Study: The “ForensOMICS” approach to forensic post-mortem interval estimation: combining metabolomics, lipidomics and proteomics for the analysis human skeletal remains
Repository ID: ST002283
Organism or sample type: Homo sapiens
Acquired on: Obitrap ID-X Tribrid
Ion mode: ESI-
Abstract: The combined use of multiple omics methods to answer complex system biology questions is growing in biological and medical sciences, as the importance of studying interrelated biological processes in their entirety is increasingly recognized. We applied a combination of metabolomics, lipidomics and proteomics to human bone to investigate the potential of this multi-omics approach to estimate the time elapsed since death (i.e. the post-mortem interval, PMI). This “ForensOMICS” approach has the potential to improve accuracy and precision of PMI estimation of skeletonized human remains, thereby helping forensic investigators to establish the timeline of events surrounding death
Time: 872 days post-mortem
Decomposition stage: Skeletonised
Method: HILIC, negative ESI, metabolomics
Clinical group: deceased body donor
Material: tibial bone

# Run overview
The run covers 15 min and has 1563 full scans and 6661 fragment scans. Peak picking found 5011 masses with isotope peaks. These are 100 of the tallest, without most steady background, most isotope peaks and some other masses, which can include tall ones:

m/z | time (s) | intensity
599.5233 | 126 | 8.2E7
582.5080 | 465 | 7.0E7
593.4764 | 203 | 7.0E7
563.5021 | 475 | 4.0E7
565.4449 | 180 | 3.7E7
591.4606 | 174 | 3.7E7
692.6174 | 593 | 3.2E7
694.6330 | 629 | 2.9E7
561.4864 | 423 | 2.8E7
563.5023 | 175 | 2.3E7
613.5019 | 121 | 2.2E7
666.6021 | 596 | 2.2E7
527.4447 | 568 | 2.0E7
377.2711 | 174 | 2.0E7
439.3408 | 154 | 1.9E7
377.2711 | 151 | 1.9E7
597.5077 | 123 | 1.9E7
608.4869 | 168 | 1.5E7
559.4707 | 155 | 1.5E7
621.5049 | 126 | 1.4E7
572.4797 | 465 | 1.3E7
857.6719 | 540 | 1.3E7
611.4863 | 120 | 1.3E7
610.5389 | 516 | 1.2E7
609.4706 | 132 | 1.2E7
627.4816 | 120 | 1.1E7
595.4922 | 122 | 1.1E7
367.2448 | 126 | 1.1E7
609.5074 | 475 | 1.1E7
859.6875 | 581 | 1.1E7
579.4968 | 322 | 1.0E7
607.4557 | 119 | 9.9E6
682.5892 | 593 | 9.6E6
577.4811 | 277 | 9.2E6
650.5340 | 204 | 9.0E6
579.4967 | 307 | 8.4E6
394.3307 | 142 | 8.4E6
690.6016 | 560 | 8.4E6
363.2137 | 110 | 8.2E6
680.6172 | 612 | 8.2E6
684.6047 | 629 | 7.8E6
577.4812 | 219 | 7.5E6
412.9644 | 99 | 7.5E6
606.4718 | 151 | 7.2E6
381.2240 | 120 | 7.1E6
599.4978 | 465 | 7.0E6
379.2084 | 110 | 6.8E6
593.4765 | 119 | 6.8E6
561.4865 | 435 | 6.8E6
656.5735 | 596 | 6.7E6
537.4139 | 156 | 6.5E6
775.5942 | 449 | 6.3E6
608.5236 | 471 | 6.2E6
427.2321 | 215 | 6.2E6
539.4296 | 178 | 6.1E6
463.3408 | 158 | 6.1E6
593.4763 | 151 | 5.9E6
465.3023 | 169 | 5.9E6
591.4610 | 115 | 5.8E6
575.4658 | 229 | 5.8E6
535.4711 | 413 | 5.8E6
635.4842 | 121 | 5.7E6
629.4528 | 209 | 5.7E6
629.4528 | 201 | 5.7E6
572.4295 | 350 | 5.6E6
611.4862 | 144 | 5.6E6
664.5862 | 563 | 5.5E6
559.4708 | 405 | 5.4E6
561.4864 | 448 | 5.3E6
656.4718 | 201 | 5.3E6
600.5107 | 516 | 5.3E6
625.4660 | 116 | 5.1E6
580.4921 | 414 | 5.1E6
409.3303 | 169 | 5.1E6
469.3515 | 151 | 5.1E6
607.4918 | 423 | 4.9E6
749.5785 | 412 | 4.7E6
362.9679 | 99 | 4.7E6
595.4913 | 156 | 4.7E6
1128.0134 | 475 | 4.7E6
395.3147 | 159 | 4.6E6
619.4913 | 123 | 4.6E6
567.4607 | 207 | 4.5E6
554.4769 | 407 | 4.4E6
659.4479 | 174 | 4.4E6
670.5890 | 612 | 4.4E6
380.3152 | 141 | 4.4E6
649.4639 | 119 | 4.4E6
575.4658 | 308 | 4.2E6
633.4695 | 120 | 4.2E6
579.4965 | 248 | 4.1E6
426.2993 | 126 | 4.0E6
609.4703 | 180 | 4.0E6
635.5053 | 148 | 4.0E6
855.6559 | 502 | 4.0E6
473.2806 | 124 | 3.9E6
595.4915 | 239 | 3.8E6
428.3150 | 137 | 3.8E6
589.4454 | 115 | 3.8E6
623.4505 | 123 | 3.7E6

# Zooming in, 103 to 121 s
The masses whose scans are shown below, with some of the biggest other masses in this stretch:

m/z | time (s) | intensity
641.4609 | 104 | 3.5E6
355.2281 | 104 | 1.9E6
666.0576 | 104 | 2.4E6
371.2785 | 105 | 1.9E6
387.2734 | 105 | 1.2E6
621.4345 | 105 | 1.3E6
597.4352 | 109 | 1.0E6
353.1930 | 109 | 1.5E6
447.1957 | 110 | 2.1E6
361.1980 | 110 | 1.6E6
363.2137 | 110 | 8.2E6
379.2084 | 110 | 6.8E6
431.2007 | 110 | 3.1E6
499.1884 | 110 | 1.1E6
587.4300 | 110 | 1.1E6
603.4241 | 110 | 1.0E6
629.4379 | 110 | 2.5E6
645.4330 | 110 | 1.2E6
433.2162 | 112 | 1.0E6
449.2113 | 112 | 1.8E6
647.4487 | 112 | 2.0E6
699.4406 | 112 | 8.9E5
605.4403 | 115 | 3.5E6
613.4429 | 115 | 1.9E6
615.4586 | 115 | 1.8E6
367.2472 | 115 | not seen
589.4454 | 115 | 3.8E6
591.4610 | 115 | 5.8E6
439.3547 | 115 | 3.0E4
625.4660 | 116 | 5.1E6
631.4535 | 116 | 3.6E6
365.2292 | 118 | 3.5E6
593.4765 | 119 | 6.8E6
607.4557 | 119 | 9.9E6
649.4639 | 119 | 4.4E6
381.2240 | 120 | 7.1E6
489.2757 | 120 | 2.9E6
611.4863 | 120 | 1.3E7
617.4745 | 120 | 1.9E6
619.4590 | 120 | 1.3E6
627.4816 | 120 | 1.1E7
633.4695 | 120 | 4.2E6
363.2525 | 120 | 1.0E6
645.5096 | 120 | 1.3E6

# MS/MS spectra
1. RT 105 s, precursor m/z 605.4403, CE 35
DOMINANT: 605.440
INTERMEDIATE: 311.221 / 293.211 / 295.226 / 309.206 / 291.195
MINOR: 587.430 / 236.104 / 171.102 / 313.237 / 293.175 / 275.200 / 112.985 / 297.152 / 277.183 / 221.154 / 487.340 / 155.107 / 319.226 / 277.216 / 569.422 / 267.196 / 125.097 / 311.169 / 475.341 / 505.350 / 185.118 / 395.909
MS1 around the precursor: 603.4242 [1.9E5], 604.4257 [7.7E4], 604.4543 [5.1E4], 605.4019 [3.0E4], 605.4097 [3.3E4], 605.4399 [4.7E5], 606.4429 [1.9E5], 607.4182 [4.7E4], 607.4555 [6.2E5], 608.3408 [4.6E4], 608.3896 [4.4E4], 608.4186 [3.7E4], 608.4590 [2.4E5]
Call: Tentative composition C36H61O7-.
Peak formulas, by exact mass:
  605.440: C36H61O7- precursor
  587.430: C36H59O6-
  569.422: C36H57O5-
  505.350: C30H49O6-
  487.340: C30H47O5-
  475.341: C29H47O5-
  319.226: C20H31O3-
  313.237: C18H33O4-
  311.221: C18H31O4-
  309.206: C18H29O4-
  295.226: C18H31O3-
  293.211: C18H29O3-
  293.175: C17H25O4-
  291.195: C18H27O3-
  277.216: C18H29O2-
  275.200: C18H27O2-
  267.196: C16H27O3-
  221.154: C14H21O2-
  185.118: C10H17O3-
  171.102: C9H15O3-
  155.107: C9H15O2-
  125.097: C8H13O-

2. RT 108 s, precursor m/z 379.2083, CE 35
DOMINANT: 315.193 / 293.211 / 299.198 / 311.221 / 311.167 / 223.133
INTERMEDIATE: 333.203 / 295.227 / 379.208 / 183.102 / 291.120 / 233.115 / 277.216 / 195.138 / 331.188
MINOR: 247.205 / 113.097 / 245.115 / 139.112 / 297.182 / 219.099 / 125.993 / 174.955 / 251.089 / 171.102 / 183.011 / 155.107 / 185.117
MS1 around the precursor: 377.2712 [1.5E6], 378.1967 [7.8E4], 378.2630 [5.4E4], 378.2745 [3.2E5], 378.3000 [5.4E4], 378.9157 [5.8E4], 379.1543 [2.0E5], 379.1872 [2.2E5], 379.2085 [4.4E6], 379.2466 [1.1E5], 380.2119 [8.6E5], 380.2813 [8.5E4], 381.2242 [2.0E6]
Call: Losses from the precursor: CH2O2 to 333.203, CH2O2 + H2O to 315.193. No confident formula. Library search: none.

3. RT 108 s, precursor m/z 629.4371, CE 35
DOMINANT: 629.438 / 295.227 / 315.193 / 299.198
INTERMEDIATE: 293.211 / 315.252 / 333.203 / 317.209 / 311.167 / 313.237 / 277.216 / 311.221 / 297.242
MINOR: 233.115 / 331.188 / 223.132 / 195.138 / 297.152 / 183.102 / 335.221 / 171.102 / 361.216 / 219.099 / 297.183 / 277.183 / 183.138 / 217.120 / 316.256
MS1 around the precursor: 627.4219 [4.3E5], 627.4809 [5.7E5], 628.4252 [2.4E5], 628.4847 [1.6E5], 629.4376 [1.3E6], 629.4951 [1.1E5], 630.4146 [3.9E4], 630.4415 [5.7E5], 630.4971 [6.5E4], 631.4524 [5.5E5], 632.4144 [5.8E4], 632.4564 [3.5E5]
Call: C36H62NaO7-; most likely C36H64O7 as [M+Na-2H]-. No structure assigned. This ion alone may not settle the call.
Peak formulas, by exact mass:
  629.438: C36H62NaO7- precursor
  361.216: C16H34NaO7-
  315.252: C18H35O4-
  233.115: C12H18NaO3-
  219.099: C11H16NaO3-
  217.120: C12H18NaO2-
  195.138: C12H19O2-
  183.138: C11H19O2-
  183.102: C10H15O3-
  171.102: C9H15O3-

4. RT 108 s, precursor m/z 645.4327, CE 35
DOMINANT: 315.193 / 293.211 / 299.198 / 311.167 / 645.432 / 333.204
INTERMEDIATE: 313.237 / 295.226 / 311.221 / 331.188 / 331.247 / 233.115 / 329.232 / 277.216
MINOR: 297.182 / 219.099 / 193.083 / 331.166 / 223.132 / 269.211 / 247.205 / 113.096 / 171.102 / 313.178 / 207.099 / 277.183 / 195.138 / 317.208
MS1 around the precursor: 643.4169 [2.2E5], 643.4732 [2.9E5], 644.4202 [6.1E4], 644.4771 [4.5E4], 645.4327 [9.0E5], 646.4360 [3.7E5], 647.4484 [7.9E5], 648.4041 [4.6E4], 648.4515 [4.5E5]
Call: Tentative composition C36H62NaO8-. This ion alone may not settle the call.
Peak formulas, by exact mass:
  645.432: C36H62NaO8- precursor
  331.247: C18H35O5-
  311.167: C13H27O8-
  297.182: C18H26NaO2-
  233.115: C12H18NaO3-
  219.099: C11H16NaO3-
  207.099: C10H16NaO3-
  195.138: C12H19O2-
  193.083: C9H14NaO3-
  171.102: C9H15O3-
  113.096: C7H13O-

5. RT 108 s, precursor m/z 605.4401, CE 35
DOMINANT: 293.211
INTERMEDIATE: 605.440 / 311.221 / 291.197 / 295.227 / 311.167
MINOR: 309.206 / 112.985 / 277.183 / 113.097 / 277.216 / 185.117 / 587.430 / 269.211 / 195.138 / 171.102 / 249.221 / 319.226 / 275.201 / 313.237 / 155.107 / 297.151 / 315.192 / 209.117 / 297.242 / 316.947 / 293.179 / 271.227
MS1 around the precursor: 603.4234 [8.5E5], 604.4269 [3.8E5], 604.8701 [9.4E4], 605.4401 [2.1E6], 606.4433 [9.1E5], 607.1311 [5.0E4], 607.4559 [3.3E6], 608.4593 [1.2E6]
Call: Tentative composition C36H61O7-.
Peak formulas, by exact mass:
  605.440: C36H61O7- precursor
  311.221: C18H31O4-
  309.206: C18H29O4-
  295.227: C18H31O3-
  293.211: C18H29O3-
  291.197: C18H27O3-

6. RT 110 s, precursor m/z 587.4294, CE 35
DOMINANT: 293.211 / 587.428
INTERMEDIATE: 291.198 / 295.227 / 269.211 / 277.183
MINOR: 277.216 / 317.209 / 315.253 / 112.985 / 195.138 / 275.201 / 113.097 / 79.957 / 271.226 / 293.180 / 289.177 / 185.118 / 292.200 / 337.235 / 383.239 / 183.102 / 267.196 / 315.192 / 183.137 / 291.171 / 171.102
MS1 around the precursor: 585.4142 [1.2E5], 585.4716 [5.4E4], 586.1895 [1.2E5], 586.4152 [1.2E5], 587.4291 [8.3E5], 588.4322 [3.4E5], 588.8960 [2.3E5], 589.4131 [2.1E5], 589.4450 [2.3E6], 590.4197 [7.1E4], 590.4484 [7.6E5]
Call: Comes out with scan 1, which has this ion among its fragments, so it may be a piece broken off in the ion source. Going by this scan only: Tentative composition C34H60NaO6-. This ion alone may not settle the call.
Peak formulas, by exact mass:
  587.428: C34H60NaO6- precursor
  315.253: C18H35O4-

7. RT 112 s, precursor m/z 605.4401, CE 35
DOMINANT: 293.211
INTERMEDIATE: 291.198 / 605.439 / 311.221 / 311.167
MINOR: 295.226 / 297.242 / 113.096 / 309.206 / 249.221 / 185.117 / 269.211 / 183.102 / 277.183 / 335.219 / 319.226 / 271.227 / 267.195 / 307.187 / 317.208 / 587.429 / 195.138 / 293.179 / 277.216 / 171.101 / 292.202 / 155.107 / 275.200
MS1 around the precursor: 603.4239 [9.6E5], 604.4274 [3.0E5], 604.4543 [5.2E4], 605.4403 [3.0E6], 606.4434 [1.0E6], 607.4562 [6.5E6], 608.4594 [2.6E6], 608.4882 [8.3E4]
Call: Tentative composition C36H61O7-.
Peak formulas, by exact mass:
  605.439: C36H61O7- precursor
  311.221: C18H31O4-
  311.167: C20H23O3-
  295.226: C18H31O3-
  293.211: C18H29O3-
  291.198: C18H27O3-

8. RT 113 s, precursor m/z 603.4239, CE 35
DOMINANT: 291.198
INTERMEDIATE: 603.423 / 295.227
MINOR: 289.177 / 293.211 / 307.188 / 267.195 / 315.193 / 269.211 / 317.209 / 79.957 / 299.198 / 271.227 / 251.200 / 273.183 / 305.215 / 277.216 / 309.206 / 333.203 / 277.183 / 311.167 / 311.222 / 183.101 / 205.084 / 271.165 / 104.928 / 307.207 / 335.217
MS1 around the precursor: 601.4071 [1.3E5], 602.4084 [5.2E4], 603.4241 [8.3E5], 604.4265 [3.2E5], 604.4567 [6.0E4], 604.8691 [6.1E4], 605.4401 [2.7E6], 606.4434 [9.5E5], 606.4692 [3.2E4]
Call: Tentative composition C34H60NaO7-. This ion alone may not settle the call.

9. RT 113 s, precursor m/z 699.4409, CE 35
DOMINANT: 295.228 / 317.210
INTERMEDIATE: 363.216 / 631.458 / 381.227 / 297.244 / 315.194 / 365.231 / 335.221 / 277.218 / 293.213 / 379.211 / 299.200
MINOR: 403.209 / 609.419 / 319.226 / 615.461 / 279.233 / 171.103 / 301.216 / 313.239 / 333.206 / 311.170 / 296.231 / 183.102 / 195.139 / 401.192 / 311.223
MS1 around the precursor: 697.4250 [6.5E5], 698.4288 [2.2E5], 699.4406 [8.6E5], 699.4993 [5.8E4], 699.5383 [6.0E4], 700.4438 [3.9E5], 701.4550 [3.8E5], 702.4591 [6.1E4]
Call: Ranked ion formulas (unconfirmed): C41H64O7P-, score 0.34. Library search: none.

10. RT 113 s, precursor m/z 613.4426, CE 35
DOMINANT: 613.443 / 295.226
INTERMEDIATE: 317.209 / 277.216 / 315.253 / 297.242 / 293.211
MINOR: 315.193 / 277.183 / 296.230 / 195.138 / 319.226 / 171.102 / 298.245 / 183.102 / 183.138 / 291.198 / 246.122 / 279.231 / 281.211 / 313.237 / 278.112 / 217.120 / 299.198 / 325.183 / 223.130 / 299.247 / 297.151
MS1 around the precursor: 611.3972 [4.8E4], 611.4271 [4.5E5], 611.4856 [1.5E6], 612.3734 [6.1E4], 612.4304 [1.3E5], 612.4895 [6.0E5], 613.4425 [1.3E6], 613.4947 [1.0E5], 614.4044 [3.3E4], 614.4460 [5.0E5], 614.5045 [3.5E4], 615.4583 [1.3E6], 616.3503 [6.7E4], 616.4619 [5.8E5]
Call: The ion is C36H62NaO6-. This ion alone may not settle the call.
Peak formulas, by exact mass:
  613.443: C36H62NaO6- precursor
  315.253: C18H35O4-
  195.138: C12H19O2-
  183.138: C11H19O2-
  183.102: C10H15O3-
  171.102: C9H15O3-

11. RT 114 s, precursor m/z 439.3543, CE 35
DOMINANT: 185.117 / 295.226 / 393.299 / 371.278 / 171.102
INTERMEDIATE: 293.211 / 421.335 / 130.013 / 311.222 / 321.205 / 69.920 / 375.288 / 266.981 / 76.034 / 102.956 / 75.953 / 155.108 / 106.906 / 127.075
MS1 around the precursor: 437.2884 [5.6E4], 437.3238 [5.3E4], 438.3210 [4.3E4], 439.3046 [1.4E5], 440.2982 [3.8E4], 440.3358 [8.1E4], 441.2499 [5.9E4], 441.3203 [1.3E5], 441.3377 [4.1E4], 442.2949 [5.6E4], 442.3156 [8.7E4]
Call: Ranked ion formulas (unconfirmed): C25H47N2O4-, score 0.22. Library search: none.

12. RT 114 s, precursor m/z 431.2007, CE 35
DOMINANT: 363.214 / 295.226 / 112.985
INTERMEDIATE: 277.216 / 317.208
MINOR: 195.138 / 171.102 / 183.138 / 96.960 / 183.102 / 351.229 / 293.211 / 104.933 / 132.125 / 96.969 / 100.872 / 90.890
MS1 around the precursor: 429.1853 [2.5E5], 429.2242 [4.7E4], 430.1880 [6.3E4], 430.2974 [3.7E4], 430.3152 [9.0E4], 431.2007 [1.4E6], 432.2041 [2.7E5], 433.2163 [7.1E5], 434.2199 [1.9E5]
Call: Probably not a sample metabolite as such: magnesium adduct ion, MgC15H36N2O8Cl-.

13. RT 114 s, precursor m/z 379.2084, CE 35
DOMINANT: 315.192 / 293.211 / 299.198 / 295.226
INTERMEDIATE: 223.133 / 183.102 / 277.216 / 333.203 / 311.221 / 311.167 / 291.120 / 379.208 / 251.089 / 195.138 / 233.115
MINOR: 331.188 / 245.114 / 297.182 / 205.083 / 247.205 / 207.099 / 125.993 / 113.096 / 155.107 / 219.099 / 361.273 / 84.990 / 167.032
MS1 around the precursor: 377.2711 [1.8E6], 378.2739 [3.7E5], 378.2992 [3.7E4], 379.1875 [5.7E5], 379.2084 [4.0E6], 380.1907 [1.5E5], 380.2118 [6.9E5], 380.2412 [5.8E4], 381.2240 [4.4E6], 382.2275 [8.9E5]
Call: Losses from the precursor: CH2O2 to 333.203, CH2O2 + H2O to 315.192. No confident formula. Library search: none.

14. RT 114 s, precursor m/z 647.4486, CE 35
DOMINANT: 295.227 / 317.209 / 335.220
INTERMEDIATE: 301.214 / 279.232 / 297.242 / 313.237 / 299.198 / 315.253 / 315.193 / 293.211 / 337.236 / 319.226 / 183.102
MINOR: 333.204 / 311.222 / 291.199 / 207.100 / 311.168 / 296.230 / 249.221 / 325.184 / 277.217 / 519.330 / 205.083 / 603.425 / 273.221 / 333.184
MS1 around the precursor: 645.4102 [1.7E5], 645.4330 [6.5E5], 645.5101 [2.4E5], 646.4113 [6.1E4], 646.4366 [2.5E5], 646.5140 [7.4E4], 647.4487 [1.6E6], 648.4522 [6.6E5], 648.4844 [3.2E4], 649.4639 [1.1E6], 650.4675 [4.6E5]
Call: Ranked ion formulas (unconfirmed): C38H63O8-, score 0.40. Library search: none.

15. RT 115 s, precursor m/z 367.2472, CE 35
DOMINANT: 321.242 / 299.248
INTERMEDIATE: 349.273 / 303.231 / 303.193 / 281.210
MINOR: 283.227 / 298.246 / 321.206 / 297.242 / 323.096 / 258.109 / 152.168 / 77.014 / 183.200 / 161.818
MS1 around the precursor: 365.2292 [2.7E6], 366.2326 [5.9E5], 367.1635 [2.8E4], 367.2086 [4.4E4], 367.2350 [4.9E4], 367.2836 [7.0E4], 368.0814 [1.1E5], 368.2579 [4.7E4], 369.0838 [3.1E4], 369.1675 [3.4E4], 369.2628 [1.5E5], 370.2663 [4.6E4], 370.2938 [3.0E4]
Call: Losses from the precursor: CH2O2 to 321.242, CH2O2 + H2O to 303.231. No confident formula. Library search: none.

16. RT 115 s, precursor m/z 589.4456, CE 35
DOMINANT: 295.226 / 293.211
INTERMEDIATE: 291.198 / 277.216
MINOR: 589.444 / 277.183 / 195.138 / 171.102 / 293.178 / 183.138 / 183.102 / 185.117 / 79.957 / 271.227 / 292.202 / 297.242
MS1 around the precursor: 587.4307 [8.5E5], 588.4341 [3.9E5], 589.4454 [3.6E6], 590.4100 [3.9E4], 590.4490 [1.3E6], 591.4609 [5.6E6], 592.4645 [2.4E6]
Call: The ion is C36H61O6-. This ion alone may not settle the call.
Peak formulas, by exact mass:
  589.444: C36H61O6- precursor
  295.226: C18H31O3-
  293.211: C18H29O3-
  277.216: C18H29O2-

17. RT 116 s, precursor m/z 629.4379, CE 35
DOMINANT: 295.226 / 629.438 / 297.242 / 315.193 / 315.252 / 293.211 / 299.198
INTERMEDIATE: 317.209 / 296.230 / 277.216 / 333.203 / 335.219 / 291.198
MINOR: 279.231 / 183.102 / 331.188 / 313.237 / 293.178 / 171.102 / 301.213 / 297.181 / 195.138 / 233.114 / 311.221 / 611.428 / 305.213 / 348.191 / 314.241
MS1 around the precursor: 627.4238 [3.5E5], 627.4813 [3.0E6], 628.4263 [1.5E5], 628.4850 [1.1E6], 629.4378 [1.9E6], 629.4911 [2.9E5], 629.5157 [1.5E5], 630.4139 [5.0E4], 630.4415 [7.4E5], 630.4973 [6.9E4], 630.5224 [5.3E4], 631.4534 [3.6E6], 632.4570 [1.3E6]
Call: C36H62NaO7-; most likely C36H64O7 as [M+Na-2H]-. No structure assigned. This ion alone may not settle the call.
Peak formulas, by exact mass:
  629.438: C36H62NaO7- precursor
  611.428: C36H60NaO6-
  315.252: C18H35O4-
  305.213: C19H29O3-
  297.181: C18H26NaO2-
  233.114: C12H18NaO3-
  195.138: C12H19O2-
  183.102: C10H15O3-
  171.102: C9H15O3-

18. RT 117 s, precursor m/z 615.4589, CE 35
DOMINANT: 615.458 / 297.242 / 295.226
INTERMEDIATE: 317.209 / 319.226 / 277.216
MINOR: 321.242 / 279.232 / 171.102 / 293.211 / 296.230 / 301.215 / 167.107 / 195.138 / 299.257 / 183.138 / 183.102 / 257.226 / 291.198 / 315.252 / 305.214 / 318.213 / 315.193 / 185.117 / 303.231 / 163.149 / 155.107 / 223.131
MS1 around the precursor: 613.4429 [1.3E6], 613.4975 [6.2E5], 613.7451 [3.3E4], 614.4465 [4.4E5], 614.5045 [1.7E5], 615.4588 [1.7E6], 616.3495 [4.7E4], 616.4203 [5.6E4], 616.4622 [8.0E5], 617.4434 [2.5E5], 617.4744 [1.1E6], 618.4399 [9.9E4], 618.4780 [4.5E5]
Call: Ranked ion formulas (unconfirmed): C38H63O6-, score 0.44; C33H63N2O8-, score 0.27. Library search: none.

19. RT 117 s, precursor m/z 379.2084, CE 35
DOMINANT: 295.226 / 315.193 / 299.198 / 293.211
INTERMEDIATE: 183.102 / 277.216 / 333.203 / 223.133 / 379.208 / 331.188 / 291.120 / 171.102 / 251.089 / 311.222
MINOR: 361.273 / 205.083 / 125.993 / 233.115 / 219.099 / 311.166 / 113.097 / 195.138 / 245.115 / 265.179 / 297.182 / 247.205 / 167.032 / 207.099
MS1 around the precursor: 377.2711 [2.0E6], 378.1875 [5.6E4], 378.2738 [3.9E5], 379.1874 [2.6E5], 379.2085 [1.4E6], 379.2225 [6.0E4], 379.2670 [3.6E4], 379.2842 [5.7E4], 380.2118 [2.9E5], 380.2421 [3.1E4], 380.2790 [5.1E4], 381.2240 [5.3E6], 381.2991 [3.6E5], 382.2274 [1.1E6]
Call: Losses from the precursor: CH2O2 to 333.203, CH2O2 + H2O to 315.193. No confident formula. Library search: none.

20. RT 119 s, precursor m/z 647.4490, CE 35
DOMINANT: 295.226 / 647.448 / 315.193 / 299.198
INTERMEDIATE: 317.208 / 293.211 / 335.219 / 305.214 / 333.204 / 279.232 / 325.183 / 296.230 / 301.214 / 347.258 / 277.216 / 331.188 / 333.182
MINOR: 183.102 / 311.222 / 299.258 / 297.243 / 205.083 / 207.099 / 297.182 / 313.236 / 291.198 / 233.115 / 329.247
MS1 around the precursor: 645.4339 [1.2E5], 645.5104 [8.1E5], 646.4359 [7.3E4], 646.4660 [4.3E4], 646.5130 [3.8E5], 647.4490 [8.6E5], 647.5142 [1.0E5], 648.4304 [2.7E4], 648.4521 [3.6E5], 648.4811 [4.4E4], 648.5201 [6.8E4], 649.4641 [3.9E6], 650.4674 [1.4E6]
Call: Ranked ion formulas (unconfirmed): C38H63O8-, score 0.33. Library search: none.

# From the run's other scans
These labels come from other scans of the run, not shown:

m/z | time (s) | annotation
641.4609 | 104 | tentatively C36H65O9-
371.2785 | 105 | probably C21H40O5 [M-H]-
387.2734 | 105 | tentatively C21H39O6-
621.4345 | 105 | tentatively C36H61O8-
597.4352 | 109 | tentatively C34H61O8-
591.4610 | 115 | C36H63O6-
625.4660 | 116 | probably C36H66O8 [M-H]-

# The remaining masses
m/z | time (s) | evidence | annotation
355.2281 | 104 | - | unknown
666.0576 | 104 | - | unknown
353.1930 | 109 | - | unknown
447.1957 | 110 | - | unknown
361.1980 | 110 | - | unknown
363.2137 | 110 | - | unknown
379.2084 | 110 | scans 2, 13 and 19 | unknown
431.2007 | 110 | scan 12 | probably a magnesium adduct ion
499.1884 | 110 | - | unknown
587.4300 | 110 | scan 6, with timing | C34H60NaO6-, probably an in-source fragment of the molecule that gives 605.4403 (tentatively C36H61O7-)
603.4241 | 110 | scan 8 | tentatively C34H60NaO7-
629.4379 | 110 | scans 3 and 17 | probably C36H64O7 [M+Na-2H]-
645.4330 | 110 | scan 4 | tentatively C36H62NaO8-
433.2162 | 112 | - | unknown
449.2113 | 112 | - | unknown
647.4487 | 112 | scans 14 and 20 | unknown
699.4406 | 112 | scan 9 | unknown
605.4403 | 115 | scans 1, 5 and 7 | tentatively C36H61O7-
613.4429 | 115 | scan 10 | probably C36H62NaO6-
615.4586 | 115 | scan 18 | unknown
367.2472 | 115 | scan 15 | unknown
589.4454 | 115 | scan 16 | probably C36H61O6-
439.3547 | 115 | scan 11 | unknown
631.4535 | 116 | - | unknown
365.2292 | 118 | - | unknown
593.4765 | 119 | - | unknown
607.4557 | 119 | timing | probably [M-H-H2O]- of the molecule that gives 625.4660 (C36H66O8)
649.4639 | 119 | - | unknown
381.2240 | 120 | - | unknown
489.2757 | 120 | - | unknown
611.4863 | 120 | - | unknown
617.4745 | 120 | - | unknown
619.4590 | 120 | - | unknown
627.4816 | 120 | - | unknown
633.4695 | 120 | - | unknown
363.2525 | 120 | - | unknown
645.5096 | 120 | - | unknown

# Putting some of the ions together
- At 116 s, 2 masses probably come from one molecule, C36H66O8: 625.4660 [M-H]- and 607.4557 [M-H-H2O]-.